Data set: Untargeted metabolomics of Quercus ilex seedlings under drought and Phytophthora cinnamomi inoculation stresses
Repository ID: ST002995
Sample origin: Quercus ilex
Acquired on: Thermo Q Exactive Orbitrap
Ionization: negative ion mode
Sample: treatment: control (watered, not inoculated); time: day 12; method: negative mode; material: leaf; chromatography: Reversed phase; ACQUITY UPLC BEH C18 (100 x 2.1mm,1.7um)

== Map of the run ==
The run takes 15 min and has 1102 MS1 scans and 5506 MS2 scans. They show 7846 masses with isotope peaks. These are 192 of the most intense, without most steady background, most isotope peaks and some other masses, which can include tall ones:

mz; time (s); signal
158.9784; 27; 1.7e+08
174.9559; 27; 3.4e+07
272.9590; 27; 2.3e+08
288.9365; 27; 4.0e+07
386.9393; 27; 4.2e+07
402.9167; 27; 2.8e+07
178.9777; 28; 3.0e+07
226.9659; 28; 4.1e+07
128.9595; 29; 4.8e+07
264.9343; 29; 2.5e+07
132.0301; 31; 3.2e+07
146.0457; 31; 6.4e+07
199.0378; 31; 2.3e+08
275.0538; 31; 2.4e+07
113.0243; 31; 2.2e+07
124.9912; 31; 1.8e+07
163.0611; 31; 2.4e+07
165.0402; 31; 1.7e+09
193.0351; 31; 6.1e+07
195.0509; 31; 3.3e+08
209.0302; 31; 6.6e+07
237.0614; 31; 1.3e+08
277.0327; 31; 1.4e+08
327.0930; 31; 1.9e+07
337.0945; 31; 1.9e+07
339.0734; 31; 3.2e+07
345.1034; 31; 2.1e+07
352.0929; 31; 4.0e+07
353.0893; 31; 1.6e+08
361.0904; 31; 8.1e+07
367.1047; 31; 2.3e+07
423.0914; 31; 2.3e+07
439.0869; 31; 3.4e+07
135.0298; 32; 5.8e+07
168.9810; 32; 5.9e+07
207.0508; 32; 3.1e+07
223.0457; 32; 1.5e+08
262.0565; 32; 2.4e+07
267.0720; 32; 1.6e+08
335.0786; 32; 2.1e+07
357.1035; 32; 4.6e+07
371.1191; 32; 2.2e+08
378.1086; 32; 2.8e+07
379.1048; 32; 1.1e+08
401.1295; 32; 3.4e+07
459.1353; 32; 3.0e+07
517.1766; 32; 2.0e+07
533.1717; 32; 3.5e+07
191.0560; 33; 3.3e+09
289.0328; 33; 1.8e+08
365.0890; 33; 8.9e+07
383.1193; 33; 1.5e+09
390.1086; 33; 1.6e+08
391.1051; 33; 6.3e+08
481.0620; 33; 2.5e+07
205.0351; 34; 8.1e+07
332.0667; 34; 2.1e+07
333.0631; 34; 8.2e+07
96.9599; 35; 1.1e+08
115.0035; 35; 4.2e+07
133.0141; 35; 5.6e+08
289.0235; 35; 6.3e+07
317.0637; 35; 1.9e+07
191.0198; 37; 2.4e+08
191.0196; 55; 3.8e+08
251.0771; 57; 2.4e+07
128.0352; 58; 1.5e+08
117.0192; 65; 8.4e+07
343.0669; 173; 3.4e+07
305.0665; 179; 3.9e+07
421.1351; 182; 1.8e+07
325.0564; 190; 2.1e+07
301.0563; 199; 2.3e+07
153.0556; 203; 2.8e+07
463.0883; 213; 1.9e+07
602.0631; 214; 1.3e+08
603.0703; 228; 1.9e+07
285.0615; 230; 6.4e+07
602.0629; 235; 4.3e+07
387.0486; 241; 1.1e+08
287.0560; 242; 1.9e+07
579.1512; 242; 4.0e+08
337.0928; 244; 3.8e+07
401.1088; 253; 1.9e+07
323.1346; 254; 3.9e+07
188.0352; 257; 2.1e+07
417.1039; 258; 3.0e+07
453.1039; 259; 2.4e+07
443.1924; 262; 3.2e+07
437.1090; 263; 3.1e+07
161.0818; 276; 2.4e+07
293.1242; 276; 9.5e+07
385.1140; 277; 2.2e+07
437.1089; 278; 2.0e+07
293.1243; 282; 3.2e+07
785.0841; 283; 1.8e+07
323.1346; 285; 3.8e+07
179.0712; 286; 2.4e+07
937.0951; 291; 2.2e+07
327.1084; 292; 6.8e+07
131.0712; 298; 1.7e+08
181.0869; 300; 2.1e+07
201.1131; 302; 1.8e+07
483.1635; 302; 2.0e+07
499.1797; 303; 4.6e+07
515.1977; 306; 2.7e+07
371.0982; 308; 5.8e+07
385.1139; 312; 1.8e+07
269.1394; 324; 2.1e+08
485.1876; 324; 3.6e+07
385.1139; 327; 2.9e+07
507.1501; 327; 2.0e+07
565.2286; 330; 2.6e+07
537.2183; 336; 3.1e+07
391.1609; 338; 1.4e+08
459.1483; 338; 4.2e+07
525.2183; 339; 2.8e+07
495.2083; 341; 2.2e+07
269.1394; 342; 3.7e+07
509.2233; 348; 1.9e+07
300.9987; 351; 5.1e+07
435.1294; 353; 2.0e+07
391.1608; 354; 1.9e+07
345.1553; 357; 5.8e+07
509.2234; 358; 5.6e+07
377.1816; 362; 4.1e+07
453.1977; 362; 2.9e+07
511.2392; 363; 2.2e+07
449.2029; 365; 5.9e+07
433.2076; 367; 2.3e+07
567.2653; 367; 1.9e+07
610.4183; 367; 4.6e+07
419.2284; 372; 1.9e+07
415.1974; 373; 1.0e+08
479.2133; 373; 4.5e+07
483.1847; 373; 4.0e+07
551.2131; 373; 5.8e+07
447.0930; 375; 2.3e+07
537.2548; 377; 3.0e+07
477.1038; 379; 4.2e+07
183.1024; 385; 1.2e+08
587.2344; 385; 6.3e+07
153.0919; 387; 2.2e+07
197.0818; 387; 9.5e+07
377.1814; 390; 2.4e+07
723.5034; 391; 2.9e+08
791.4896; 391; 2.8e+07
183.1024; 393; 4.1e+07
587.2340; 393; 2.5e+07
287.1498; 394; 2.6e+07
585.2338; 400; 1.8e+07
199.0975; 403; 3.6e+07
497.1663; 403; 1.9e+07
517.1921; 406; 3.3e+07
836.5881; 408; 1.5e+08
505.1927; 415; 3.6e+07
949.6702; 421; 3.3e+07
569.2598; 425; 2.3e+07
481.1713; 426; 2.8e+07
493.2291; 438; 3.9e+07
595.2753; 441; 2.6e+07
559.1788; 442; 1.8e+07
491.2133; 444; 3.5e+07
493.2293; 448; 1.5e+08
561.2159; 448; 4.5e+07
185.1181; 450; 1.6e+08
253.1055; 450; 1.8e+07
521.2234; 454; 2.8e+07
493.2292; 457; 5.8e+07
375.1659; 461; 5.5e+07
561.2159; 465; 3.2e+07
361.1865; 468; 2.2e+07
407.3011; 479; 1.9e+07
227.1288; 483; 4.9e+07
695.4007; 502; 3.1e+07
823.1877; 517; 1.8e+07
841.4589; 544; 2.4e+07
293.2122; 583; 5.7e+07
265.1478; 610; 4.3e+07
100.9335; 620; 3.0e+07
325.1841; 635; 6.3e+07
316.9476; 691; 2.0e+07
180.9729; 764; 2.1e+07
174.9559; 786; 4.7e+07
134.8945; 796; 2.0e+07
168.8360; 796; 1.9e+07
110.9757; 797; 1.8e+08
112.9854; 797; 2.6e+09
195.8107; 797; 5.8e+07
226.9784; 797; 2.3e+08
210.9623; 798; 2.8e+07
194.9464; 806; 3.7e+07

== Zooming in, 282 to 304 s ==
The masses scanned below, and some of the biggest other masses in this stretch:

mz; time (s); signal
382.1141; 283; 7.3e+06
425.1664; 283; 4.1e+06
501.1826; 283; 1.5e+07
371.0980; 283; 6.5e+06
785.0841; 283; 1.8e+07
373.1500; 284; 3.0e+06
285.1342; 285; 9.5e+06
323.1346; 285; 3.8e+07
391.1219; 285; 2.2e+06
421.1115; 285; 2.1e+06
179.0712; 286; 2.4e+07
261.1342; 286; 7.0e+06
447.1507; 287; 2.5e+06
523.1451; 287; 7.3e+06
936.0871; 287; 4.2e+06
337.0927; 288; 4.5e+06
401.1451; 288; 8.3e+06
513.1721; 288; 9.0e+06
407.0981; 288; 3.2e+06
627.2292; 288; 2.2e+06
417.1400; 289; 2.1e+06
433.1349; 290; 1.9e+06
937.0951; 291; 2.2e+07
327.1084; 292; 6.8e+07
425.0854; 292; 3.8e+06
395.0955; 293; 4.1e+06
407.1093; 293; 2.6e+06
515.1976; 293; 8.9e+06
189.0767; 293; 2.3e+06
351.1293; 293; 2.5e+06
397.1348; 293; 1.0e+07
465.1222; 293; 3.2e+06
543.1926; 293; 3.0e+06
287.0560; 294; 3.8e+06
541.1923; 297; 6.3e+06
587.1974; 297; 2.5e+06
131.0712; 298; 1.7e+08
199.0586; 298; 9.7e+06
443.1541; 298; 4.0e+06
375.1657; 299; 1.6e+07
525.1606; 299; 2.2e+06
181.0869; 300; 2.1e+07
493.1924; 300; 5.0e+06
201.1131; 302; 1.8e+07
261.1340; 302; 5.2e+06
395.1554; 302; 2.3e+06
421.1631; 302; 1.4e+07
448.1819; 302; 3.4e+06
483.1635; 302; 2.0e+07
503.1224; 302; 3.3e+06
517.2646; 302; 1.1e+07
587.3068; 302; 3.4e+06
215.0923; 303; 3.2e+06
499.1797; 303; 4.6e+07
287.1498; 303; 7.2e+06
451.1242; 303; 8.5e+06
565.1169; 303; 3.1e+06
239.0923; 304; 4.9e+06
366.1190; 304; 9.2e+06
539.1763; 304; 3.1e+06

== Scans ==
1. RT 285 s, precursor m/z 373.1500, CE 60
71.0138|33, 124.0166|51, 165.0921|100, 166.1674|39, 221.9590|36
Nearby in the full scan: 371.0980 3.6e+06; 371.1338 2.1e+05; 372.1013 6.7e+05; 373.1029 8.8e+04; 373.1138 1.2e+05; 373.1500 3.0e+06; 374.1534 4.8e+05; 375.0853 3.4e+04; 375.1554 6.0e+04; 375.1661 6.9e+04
The ion is C17H25O9-.
Assigned peaks:
- m/z 71.0138 C3H3O2-
- m/z 124.0166 C6H4O3-•
- m/z 165.0921 C10H13O2-
Structure candidates for C16H24O7 [M+HCOO]-, most likely first:
- CC(O)CCc1ccc(OC2OC(CO)C(O)C(O)C2O)cc1 (0.13)
- something else (0.87)

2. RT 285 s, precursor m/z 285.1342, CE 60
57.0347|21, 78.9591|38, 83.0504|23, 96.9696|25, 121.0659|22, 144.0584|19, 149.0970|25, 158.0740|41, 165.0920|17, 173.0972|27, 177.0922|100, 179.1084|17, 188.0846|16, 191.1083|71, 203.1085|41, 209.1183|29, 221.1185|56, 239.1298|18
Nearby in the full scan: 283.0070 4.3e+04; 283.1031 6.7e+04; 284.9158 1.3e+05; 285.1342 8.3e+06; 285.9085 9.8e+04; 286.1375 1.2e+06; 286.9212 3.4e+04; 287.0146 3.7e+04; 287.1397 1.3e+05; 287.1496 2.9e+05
The ion is C14H21O6-.
Assigned peaks:
- m/z 57.0347 C3H5O-
- m/z 83.0504 C5H7O-
- m/z 121.0659 C8H9O- (loss of C6H12O5)
- m/z 144.0584 C10H8O-•
- m/z 149.0970 C10H13O- (loss of C4H8O5)
- m/z 158.0740 C11H10O-•
- m/z 165.0920 C10H13O2- (loss of C4H8O4)
- m/z 173.0972 C12H13O-
- m/z 177.0922 C11H13O2- (loss of C3H8O4)
- m/z 179.1084 C11H15O2- (loss of C3H6O4)
- m/z 188.0846 C12H12O2-•
- m/z 191.1083 C12H15O2- (loss of C2H6O4)
- m/z 203.1085 C13H15O2-
- m/z 209.1183 C12H17O3- (loss of C2H4O3)
- m/z 221.1185 C13H17O3- (loss of CH2O2 + H2O)
- m/z 239.1298 C13H19O4- (loss of CH2O2)

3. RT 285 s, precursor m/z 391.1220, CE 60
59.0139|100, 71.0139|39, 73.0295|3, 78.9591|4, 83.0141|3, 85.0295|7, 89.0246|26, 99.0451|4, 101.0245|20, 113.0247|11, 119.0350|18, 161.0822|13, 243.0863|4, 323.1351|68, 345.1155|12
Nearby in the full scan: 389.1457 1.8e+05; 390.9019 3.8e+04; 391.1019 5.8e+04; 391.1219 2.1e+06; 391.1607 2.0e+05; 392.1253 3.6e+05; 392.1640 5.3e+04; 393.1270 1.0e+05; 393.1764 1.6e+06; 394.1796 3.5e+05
The ion is C14H24NaO11-. This ion alone may not settle the call.
Assigned peaks:
- m/z 59.0139 C2H3O2-
- m/z 71.0139 C3H3O2-
- m/z 85.0295 C4H5O2-
- m/z 89.0246 C3H5O3-
- m/z 101.0245 C4H5O3-
- m/z 113.0247 C5H5O3-
- m/z 119.0350 C4H7O4-
- m/z 161.0822 C7H13O4-
- m/z 323.1351 C13H23O9- (loss of CHNaO2)

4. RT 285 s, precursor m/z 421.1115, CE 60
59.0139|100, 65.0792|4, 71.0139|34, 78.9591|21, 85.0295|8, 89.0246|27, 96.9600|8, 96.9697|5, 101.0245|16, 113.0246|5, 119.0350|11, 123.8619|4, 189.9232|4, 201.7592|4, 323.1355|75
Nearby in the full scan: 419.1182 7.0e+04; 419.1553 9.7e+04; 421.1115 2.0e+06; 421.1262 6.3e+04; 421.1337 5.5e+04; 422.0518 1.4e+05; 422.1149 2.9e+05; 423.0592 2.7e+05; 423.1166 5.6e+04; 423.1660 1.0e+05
Level 4: C13H27O13P | [M-H]-.
Assigned peaks:
- m/z 59.0139 C2H3O2-
- m/z 71.0139 C3H3O2-
- m/z 78.9591 O3P-
- m/z 85.0295 C4H5O2-
- m/z 89.0246 C3H5O3-
- m/z 96.9697 H2O4P-
- m/z 101.0245 C4H5O3-
- m/z 113.0246 C5H5O3-
- m/z 119.0350 C4H7O4-
- m/z 323.1355 C13H23O9- (loss of H3PO4)

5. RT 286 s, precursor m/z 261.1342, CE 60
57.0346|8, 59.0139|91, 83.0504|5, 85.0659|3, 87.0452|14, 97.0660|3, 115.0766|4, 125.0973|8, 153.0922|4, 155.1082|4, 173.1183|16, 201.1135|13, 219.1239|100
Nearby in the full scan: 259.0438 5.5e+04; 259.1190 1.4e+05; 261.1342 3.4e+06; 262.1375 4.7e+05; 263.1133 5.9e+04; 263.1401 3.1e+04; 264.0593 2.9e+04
The ion is C12H21O6-.
Assigned peaks:
- m/z 57.0346 C3H5O-
- m/z 59.0139 C2H3O2-
- m/z 83.0504 C5H7O- (loss of C7H14O5)
- m/z 87.0452 C4H7O2- (loss of C8H14O4)
- m/z 125.0973 C8H13O- (loss of C4H8O5)
- m/z 173.1183 C9H17O3- (loss of C3H4O3)
- m/z 201.1135 C10H17O4- (loss of C2H4O2)
- m/z 219.1239 C10H19O5- (loss of C2H2O)

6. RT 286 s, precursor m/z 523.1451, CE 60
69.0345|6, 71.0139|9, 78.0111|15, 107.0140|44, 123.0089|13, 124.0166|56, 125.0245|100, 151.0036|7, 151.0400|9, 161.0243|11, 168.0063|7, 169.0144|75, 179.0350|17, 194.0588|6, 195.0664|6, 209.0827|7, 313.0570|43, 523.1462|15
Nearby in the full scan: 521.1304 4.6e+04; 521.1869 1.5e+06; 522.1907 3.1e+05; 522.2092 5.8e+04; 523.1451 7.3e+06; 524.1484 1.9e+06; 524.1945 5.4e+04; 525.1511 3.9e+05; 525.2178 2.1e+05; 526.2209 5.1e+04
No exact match. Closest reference: ginnalin A, O=C(OCC1OCC(OC(=O)c2cc(O)c(O)c(O)c2)C(O)C1O)c1cc(O)c(O)c(O)c1 ([M-H]- 467.0831), shifted by +56.0626 (+C4H8). So [M-H]- of C24H28O13. Treat the relationship as a lead only.
Assigned peaks:
- m/z 69.0345 C4H5O-
- m/z 71.0139 C3H3O2-
- m/z 124.0166 C6H4O3-•
- m/z 125.0245 C6H5O3-
- m/z 169.0144 C7H5O5-
- m/z 195.0664 C10H11O4-
- m/z 209.0827 C11H13O4-
- m/z 523.1462 C24H27O13- precursor

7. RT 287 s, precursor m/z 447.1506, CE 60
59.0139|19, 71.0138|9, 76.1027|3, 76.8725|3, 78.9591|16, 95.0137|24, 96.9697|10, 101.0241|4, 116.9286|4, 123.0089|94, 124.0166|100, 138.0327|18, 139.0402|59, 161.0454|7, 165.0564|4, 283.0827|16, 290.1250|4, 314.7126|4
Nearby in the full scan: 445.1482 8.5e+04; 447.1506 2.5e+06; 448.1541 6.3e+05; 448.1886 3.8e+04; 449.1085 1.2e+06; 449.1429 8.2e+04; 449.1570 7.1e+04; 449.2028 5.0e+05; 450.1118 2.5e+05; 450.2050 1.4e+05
The ion is C19H27O12-.
Assigned peaks:
- m/z 59.0139 C2H3O2-
- m/z 71.0138 C3H3O2-
- m/z 95.0137 C5H3O2-
- m/z 124.0166 C6H4O3-•
- m/z 138.0327 C7H6O3-•
- m/z 139.0402 C7H7O3-
- m/z 161.0454 C6H9O5-
- m/z 283.0827 C13H15O7- (loss of C6H12O5)

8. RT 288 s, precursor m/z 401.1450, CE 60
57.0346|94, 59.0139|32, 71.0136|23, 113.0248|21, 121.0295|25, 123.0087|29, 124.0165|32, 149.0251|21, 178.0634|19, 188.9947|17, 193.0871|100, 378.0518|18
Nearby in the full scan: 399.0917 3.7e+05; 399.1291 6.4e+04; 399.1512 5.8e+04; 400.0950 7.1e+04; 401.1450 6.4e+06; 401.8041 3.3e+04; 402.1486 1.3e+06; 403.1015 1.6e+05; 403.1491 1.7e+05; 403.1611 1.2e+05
Likely formula C17H24O8 ([M+HCOO]-, ion C18H25O10-).
Assigned peaks:
- m/z 57.0346 C3H5O-
- m/z 59.0139 C2H3O2-
- m/z 71.0136 C3H3O2-
- m/z 113.0248 C5H5O3-
- m/z 121.0295 C7H5O2-
- m/z 124.0165 C6H4O3-•
- m/z 149.0251 C8H5O3-
- m/z 178.0634 C10H10O3-•
- m/z 193.0871 C11H13O3-
Structure candidates for C17H24O8 [M+HCOO]-, most likely first:
- Zingerone I(2)-glucopyranoside, COc1cc(CCC(C)=O)ccc1OC1OC(CO)C(O)C(O)C1O (0.41)
- COc1cc(CCC(=O)CC2OC(CO)C(O)C(O)C2O)ccc1O (0.03)
- something else (0.56)

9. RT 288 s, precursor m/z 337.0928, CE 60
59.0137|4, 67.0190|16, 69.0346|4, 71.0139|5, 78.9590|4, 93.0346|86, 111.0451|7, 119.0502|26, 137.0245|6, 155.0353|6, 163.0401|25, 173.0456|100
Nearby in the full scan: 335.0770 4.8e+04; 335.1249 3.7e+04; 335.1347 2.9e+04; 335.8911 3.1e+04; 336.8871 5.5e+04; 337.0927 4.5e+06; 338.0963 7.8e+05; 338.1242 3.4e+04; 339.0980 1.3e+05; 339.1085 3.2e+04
C16H18O8, seen as [M-H]-. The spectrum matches 4-P-Coumaroylquinic acid, c1cc(C=CC(=O)OC2C(O)CC(O)(C(=O)O)CC2O)ccc1O (MSI level 2). Regioisomers cannot be ruled out by MS2.
Assigned peaks:
- m/z 59.0137 C2H3O2- acetate or sugar cross-ring ion
- m/z 67.0190 C4H3O-
- m/z 69.0346 C4H5O-
- m/z 71.0139 C3H3O2-
- m/z 93.0346 C6H5O-
- m/z 111.0451 C6H7O2-
- m/z 119.0502 C8H7O-
- m/z 137.0245 C7H5O3-
- m/z 155.0353 C7H7O4- (loss of C9H10O4)
- m/z 163.0401 C9H7O3- coumarate
- m/z 173.0456 C7H9O5- (loss of C9H8O3)

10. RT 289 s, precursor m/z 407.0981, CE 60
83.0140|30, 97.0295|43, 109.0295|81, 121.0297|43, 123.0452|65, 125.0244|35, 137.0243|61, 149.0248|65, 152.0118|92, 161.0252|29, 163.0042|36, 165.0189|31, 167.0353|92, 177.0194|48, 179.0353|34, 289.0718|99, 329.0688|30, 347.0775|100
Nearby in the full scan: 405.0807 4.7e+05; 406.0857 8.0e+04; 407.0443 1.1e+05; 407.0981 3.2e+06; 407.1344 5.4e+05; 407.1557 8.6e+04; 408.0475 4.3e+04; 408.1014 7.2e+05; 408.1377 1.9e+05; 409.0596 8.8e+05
The ion is C19H19O10-.
Assigned peaks:
- m/z 83.0140 C4H3O2-
- m/z 97.0295 C5H5O2-
- m/z 109.0295 C6H5O2-
- m/z 121.0297 C7H5O2-
- m/z 123.0452 C7H7O2-
- m/z 125.0244 C6H5O3-
- m/z 137.0243 C7H5O3-
- m/z 149.0248 C8H5O3-
- m/z 152.0118 C7H4O4-•
- m/z 161.0252 C9H5O3-
- m/z 165.0189 C8H5O4-
- m/z 167.0353 C8H7O4-
- m/z 177.0194 C9H5O4-
- m/z 179.0353 C9H7O4-
- m/z 289.0718 C15H13O6- (loss of C4H6O4)
- m/z 347.0775 C17H15O8- (loss of C2H4O2)

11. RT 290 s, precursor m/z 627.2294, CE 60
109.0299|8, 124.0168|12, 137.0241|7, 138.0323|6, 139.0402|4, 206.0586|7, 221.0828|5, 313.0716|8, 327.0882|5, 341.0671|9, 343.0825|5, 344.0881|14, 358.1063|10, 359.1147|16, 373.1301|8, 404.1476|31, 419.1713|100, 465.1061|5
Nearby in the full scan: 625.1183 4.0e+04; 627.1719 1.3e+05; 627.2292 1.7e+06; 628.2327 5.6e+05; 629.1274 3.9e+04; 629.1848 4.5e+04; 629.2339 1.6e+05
The ion is C29H39O15-.
Assigned peaks:
- m/z 109.0299 C6H5O2-
- m/z 124.0168 C6H4O3-•
- m/z 137.0241 C7H5O3-
- m/z 139.0402 C7H7O3-
- m/z 221.0828 C12H13O4-
- m/z 313.0716 C17H13O6-
- m/z 327.0882 C18H15O6-
- m/z 341.0671 C18H13O7-
- m/z 343.0825 C18H15O7-
- m/z 358.1063 C19H18O7-•
- m/z 359.1147 C19H19O7-
- m/z 373.1301 C20H21O7-
- m/z 404.1476 C21H24O8-•
- m/z 419.1713 C22H27O8-

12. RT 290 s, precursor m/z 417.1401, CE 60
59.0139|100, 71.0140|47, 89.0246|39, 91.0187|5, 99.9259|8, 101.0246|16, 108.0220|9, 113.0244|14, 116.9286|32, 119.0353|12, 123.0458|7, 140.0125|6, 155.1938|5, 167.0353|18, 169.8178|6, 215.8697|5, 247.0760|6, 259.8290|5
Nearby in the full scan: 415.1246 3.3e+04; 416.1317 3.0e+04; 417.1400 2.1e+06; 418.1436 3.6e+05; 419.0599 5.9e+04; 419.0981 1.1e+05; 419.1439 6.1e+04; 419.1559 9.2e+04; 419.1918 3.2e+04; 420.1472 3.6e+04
The ion is C18H25O11-.
Assigned peaks:
- m/z 59.0139 C2H3O2-
- m/z 71.0140 C3H3O2-
- m/z 89.0246 C3H5O3-
- m/z 101.0246 C4H5O3-
- m/z 113.0244 C5H5O3-
- m/z 119.0353 C4H7O4-
- m/z 123.0458 C7H7O2-
- m/z 167.0353 C8H7O4-

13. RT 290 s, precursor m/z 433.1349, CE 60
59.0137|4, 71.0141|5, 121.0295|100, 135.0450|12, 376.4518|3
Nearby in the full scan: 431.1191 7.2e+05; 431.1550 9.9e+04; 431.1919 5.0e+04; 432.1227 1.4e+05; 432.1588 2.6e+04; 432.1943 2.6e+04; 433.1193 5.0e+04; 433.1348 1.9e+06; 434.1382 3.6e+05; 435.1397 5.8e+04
The ion is C18H25O12-.
Assigned peaks:
- m/z 71.0141 C3H3O2-
- m/z 121.0295 C7H5O2-
- m/z 135.0450 C8H7O2-

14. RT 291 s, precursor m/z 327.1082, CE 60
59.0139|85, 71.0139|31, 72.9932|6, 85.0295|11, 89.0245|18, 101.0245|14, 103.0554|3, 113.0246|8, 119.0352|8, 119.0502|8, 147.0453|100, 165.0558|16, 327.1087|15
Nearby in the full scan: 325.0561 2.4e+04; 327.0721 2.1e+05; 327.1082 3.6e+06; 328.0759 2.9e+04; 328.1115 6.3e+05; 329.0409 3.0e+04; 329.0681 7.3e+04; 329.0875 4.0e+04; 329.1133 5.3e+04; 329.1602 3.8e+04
The ion is C15H19O8-.
Assigned peaks:
- m/z 59.0139 C2H3O2-
- m/z 71.0139 C3H3O2-
- m/z 72.9932 C2HO3-
- m/z 85.0295 C4H5O2-
- m/z 89.0245 C3H5O3-
- m/z 101.0245 C4H5O3-
- m/z 113.0246 C5H5O3-
- m/z 119.0352 C4H7O4-
- m/z 119.0502 C8H7O-
- m/z 147.0453 C9H7O2- (loss of C6H12O6)
- m/z 165.0558 C9H9O3- (loss of C6H10O5)
- m/z 327.1087 C15H19O8- precursor

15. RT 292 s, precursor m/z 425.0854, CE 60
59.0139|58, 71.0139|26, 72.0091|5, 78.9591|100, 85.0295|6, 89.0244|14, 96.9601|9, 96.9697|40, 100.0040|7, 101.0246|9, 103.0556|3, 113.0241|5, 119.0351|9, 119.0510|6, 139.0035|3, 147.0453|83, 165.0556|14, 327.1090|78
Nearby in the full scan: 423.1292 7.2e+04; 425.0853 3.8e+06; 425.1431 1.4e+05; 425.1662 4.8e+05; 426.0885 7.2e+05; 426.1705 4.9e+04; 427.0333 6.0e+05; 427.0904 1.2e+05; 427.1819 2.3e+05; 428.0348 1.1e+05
Best formula C15H23O12P as [M-H]-; not identified further.
Assigned peaks:
- m/z 59.0139 C2H3O2-
- m/z 71.0139 C3H3O2-
- m/z 78.9591 O3P-
- m/z 85.0295 C4H5O2-
- m/z 89.0244 C3H5O3-
- m/z 96.9697 H2O4P-
- m/z 101.0246 C4H5O3-
- m/z 113.0241 C5H5O3-
- m/z 119.0351 C4H7O4-
- m/z 119.0510 C8H7O-
- m/z 147.0453 C9H7O2-
- m/z 165.0556 C9H9O3-
- m/z 327.1090 C15H19O8- (loss of H3PO4)

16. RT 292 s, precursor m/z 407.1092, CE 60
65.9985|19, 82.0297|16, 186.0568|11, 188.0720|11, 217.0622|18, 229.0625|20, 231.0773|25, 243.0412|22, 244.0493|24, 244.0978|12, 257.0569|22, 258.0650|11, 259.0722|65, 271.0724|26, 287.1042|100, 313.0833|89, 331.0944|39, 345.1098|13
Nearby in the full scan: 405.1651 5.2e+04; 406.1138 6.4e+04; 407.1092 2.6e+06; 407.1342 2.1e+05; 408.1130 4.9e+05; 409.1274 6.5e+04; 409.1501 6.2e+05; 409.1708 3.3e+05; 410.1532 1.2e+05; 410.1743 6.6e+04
Likely formula C18H20N2O9 ([M-H]-, ion C18H19N2O9-).
Assigned peaks:
- m/z 65.9985 C3NO-
- m/z 82.0297 C4H4NO-
- m/z 186.0568 C11H8NO2-
- m/z 188.0720 C11H10NO2-
- m/z 217.0622 C11H9N2O3- (loss of C7H10O6)
- m/z 229.0625 C12H9N2O3- (loss of C6H10O6)
- m/z 231.0773 C12H11N2O3- (loss of C6H8O6)
- m/z 243.0412 C12H7N2O4- (loss of C6H12O5)
- m/z 244.0493 C12H8N2O4-•
- m/z 244.0978 C14H14NO3- (loss of C4H5NO6)
- m/z 257.0569 C13H9N2O4- (loss of C5H10O5)
- m/z 258.0650 C13H10N2O4-•
- m/z 259.0722 C13H11N2O4- (loss of C5H8O5)
- m/z 271.0724 C14H11N2O4- (loss of C4H8O5)
- m/z 287.1042 C15H15N2O4- (loss of C3H4O5)
- m/z 313.0833 C16H13N2O5- (loss of C2H6O4)
- m/z 331.0944 C16H15N2O6- (loss of C2H4O3)
- m/z 345.1098 C17H17N2O6- (loss of CH2O3)

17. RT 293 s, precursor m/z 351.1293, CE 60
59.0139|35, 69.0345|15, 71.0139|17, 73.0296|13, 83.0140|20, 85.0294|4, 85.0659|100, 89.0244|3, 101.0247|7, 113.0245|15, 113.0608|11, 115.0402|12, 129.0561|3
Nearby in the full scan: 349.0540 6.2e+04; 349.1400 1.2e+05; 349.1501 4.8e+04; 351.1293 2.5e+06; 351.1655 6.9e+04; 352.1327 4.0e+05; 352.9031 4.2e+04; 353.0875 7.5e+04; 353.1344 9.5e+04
Likely formula C14H24O10 ([M-H]-, ion C14H23O10-).
Assigned peaks:
- m/z 59.0139 C2H3O2-
- m/z 69.0345 C4H5O-
- m/z 71.0139 C3H3O2-
- m/z 73.0296 C3H5O2-
- m/z 83.0140 C4H3O2-
- m/z 85.0659 C5H9O-
- m/z 101.0247 C4H5O3-
- m/z 113.0245 C5H5O3-
- m/z 113.0608 C6H9O2-
- m/z 115.0402 C5H7O3-

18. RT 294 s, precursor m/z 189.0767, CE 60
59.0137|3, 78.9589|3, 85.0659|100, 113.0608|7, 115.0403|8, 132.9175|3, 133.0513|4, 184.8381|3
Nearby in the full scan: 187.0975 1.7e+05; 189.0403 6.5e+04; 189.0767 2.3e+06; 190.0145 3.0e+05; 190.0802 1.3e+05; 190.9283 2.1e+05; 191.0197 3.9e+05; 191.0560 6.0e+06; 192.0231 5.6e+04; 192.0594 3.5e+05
Likely formula C8H14O5 ([M-H]-, ion C8H13O5-).
Assigned peaks:
- m/z 85.0659 C5H9O- (loss of C3H4O4)
- m/z 113.0608 C6H9O2- (loss of C2H4O3)
- m/z 115.0403 C5H7O3- (loss of C3H6O2)
Structure candidates for C8H14O5 [M-H]-, most likely first:
- 3-hydroxy-3-methoxycarbonyl-4-methylpentanoic acid, COC(=O)C(O)(CC(=O)O)C(C)C (0.26)
- COC(=O)CC(O)(C(=O)O)C(C)C (in silico) (0.04)
- CCCC(O)(CC(=O)O)C(=O)OC (in silico) (0.03)
- something else (0.67)

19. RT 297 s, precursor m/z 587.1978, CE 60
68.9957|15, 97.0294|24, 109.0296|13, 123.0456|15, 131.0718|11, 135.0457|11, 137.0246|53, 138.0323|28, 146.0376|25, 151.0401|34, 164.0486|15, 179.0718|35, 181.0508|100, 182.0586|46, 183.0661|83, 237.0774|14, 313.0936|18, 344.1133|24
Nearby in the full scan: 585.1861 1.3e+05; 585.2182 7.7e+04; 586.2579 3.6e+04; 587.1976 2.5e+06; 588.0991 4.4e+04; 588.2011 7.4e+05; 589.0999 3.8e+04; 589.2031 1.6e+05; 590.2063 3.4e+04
The ion is C26H35O15-.
Assigned peaks:
- m/z 97.0294 C5H5O2-
- m/z 109.0296 C6H5O2-
- m/z 123.0456 C7H7O2-
- m/z 131.0718 C6H11O3-
- m/z 135.0457 C8H7O2-
- m/z 137.0246 C7H5O3-
- m/z 138.0323 C7H6O3-•
- m/z 146.0376 C9H6O2-•
- m/z 151.0401 C8H7O3-
- m/z 164.0486 C9H8O3-•
- m/z 179.0718 C10H11O3-
- m/z 181.0508 C9H9O4-
- m/z 182.0586 C9H10O4-•
- m/z 183.0661 C9H11O4-
- m/z 237.0774 C12H13O5-
- m/z 313.0936 C14H17O8-

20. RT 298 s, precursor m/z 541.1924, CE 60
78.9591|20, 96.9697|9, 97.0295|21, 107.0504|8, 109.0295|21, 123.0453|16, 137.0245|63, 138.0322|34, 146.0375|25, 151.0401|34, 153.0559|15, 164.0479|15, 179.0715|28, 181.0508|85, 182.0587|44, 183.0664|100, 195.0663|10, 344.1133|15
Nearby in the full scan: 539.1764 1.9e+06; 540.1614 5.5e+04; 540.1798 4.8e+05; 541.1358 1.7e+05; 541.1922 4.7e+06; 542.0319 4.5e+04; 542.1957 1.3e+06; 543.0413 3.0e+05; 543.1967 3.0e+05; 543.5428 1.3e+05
The ion is C25H33O13-.
Assigned peaks:
- m/z 97.0295 C5H5O2-
- m/z 107.0504 C7H7O-
- m/z 109.0295 C6H5O2-
- m/z 123.0453 C7H7O2-
- m/z 137.0245 C7H5O3-
- m/z 138.0322 C7H6O3-•
- m/z 146.0375 C9H6O2-•
- m/z 151.0401 C8H7O3-
- m/z 153.0559 C8H9O3-
- m/z 164.0479 C9H8O3-•
- m/z 179.0715 C10H11O3-
- m/z 181.0508 C9H9O4-
- m/z 182.0587 C9H10O4-•
- m/z 183.0664 C9H11O4-
- m/z 195.0663 C10H11O4-

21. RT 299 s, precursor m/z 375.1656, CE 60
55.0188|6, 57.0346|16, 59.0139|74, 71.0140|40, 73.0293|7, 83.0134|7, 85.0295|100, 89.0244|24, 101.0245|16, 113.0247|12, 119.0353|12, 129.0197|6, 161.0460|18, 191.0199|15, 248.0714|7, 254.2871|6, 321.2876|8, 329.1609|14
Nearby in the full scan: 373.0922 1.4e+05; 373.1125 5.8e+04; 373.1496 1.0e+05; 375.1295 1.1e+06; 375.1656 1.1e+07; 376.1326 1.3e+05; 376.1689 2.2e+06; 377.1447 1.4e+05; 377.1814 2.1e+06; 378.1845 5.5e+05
The ion is C17H27O9-.
Assigned peaks:
- m/z 55.0188 C3H3O-
- m/z 57.0346 C3H5O-
- m/z 59.0139 C2H3O2-
- m/z 71.0140 C3H3O2-
- m/z 73.0293 C3H5O2-
- m/z 83.0134 C4H3O2-
- m/z 85.0295 C4H5O2-
- m/z 89.0244 C3H5O3-
- m/z 101.0245 C4H5O3-
- m/z 113.0247 C5H5O3-
- m/z 119.0353 C4H7O4-
- m/z 129.0197 C5H5O4-
- m/z 161.0460 C6H9O5-
- m/z 191.0199 C6H7O7- (loss of C11H20O2)
- m/z 329.1609 C16H25O7- (loss of CH2O2)

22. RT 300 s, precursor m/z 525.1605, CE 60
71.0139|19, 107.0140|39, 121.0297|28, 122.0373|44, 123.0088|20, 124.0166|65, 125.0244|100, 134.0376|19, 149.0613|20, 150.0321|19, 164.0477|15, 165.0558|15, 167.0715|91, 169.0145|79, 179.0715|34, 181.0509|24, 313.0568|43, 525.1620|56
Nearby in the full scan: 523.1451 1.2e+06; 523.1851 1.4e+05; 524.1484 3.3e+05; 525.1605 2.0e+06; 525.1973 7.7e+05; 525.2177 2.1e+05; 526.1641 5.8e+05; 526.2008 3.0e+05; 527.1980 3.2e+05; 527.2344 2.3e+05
Tentative composition C24H29O13-.
Assigned peaks:
- m/z 71.0139 C3H3O2-
- m/z 121.0297 C7H5O2-
- m/z 122.0373 C7H6O2-•
- m/z 124.0166 C6H4O3-•
- m/z 125.0244 C6H5O3-
- m/z 134.0376 C8H6O2-•
- m/z 149.0613 C9H9O2-
- m/z 150.0321 C8H6O3-•
- m/z 164.0477 C9H8O3-•
- m/z 165.0558 C9H9O3-
- m/z 167.0715 C9H11O3-
- m/z 169.0145 C7H5O5-
- m/z 179.0715 C10H11O3-
- m/z 181.0509 C9H9O4-
- m/z 313.0568 C13H13O9-
- m/z 525.1620 C24H29O13- precursor

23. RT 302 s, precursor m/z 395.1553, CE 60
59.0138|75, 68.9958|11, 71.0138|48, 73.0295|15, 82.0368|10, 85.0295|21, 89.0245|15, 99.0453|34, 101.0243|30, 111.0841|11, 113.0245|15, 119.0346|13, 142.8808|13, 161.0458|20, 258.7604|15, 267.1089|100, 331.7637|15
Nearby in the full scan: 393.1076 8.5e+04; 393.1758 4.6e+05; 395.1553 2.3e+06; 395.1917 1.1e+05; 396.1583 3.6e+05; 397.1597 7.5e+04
The ion is C16H27O11-.
Assigned peaks:
- m/z 59.0138 C2H3O2-
- m/z 71.0138 C3H3O2-
- m/z 73.0295 C3H5O2-
- m/z 85.0295 C4H5O2-
- m/z 89.0245 C3H5O3-
- m/z 99.0453 C5H7O2-
- m/z 101.0243 C4H5O3-
- m/z 113.0245 C5H5O3-
- m/z 119.0346 C4H7O4-
- m/z 161.0458 C6H9O5-
- m/z 267.1089 C10H19O8- (loss of C6H8O3)

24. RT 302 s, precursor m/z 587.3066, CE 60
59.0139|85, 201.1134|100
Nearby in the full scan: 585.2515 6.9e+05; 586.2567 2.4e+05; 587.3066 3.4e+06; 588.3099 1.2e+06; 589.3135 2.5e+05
C29H47O12- fits the precursor's mass; [M-H]- of C29H48O12. Structure not assigned.
Assigned peaks:
- m/z 59.0139 C2H3O2-
- m/z 201.1134 C10H17O4-

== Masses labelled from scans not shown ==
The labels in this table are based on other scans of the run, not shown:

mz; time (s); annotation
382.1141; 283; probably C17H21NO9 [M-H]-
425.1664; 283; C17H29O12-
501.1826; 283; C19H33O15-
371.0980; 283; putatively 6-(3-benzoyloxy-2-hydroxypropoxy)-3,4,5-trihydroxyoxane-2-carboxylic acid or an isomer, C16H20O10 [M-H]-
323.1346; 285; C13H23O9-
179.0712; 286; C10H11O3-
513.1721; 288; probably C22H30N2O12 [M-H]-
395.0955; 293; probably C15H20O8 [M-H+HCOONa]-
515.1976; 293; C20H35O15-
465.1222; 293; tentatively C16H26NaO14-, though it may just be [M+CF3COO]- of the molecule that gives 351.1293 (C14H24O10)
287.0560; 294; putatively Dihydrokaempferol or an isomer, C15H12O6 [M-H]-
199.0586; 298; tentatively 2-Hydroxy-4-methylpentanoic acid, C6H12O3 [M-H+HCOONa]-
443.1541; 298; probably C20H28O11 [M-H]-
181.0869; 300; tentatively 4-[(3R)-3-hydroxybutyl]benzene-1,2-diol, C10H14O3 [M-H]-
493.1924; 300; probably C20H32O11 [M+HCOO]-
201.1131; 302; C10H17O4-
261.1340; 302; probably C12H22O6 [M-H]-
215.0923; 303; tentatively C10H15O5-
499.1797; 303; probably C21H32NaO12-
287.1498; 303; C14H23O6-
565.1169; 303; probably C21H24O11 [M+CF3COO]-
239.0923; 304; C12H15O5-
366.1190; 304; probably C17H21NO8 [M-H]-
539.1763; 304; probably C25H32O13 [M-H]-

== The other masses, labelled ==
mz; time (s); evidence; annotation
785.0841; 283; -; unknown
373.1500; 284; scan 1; C17H25O9-
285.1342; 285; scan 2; C14H21O6-
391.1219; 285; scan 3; probably C14H24NaO11-
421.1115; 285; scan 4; probably C13H27O13P [M-H]-
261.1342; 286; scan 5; C12H21O6-
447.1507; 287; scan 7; C19H27O12-
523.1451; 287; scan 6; probably C24H28O13 [M-H]-
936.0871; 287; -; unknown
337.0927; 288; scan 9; putatively 4-P-Coumaroylquinic acid, C16H18O8 [M-H]-
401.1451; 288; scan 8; probably C17H24O8 [M+HCOO]-
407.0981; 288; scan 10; C19H19O10-
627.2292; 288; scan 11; C29H39O15-
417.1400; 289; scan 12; C18H25O11-
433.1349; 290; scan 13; C18H25O12-
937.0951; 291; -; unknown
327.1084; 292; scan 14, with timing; probably [M-H]- of the molecule that gives 395.0955 (C15H20O8)
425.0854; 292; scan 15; probably C15H23O12P [M-H]-
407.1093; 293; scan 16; probably C18H20N2O9 [M-H]-
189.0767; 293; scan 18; probably C8H14O5 [M-H]-
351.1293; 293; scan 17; probably C14H24O10 [M-H]-
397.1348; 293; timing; probably [M+HCOO]- of the molecule that gives 351.1293 (C14H24O10)
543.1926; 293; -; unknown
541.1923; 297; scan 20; C25H33O13-
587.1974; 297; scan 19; C26H35O15-
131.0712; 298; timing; probably [M-H]- of the molecule that gives 199.0586 (tentatively 2-Hydroxy-4-methylpentanoic acid)
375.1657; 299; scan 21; C17H27O9-
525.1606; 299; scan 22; tentatively C24H29O13-
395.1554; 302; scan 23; C16H27O11-
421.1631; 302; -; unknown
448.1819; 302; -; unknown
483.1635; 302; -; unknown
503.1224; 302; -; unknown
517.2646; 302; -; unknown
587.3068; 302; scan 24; probably C29H48O12 [M-H]-
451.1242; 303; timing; probably [M-H]- of the molecule that gives 565.1169 (C21H24O11)

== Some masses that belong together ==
- At 293 s, 2 masses probably come from one molecule, C15H20O8: 395.0955 [M-H+HCOONa]- and 327.1084 [M-H]-.
- At 293 s, 2 masses probably come from one molecule, C14H24O10: 351.1293 [M-H]- and 397.1348 [M+HCOO]-.
- At 298 s, 2 masses probably come from one molecule, tentatively 2-Hydroxy-4-methylpentanoic acid (C6H12O3): 199.0586 [M-H+HCOONa]- and 131.0712 [M-H]-.
- At 303 s, 2 masses probably come from one molecule, C21H24O11: 565.1169 [M+CF3COO]- and 451.1242 [M-H]-.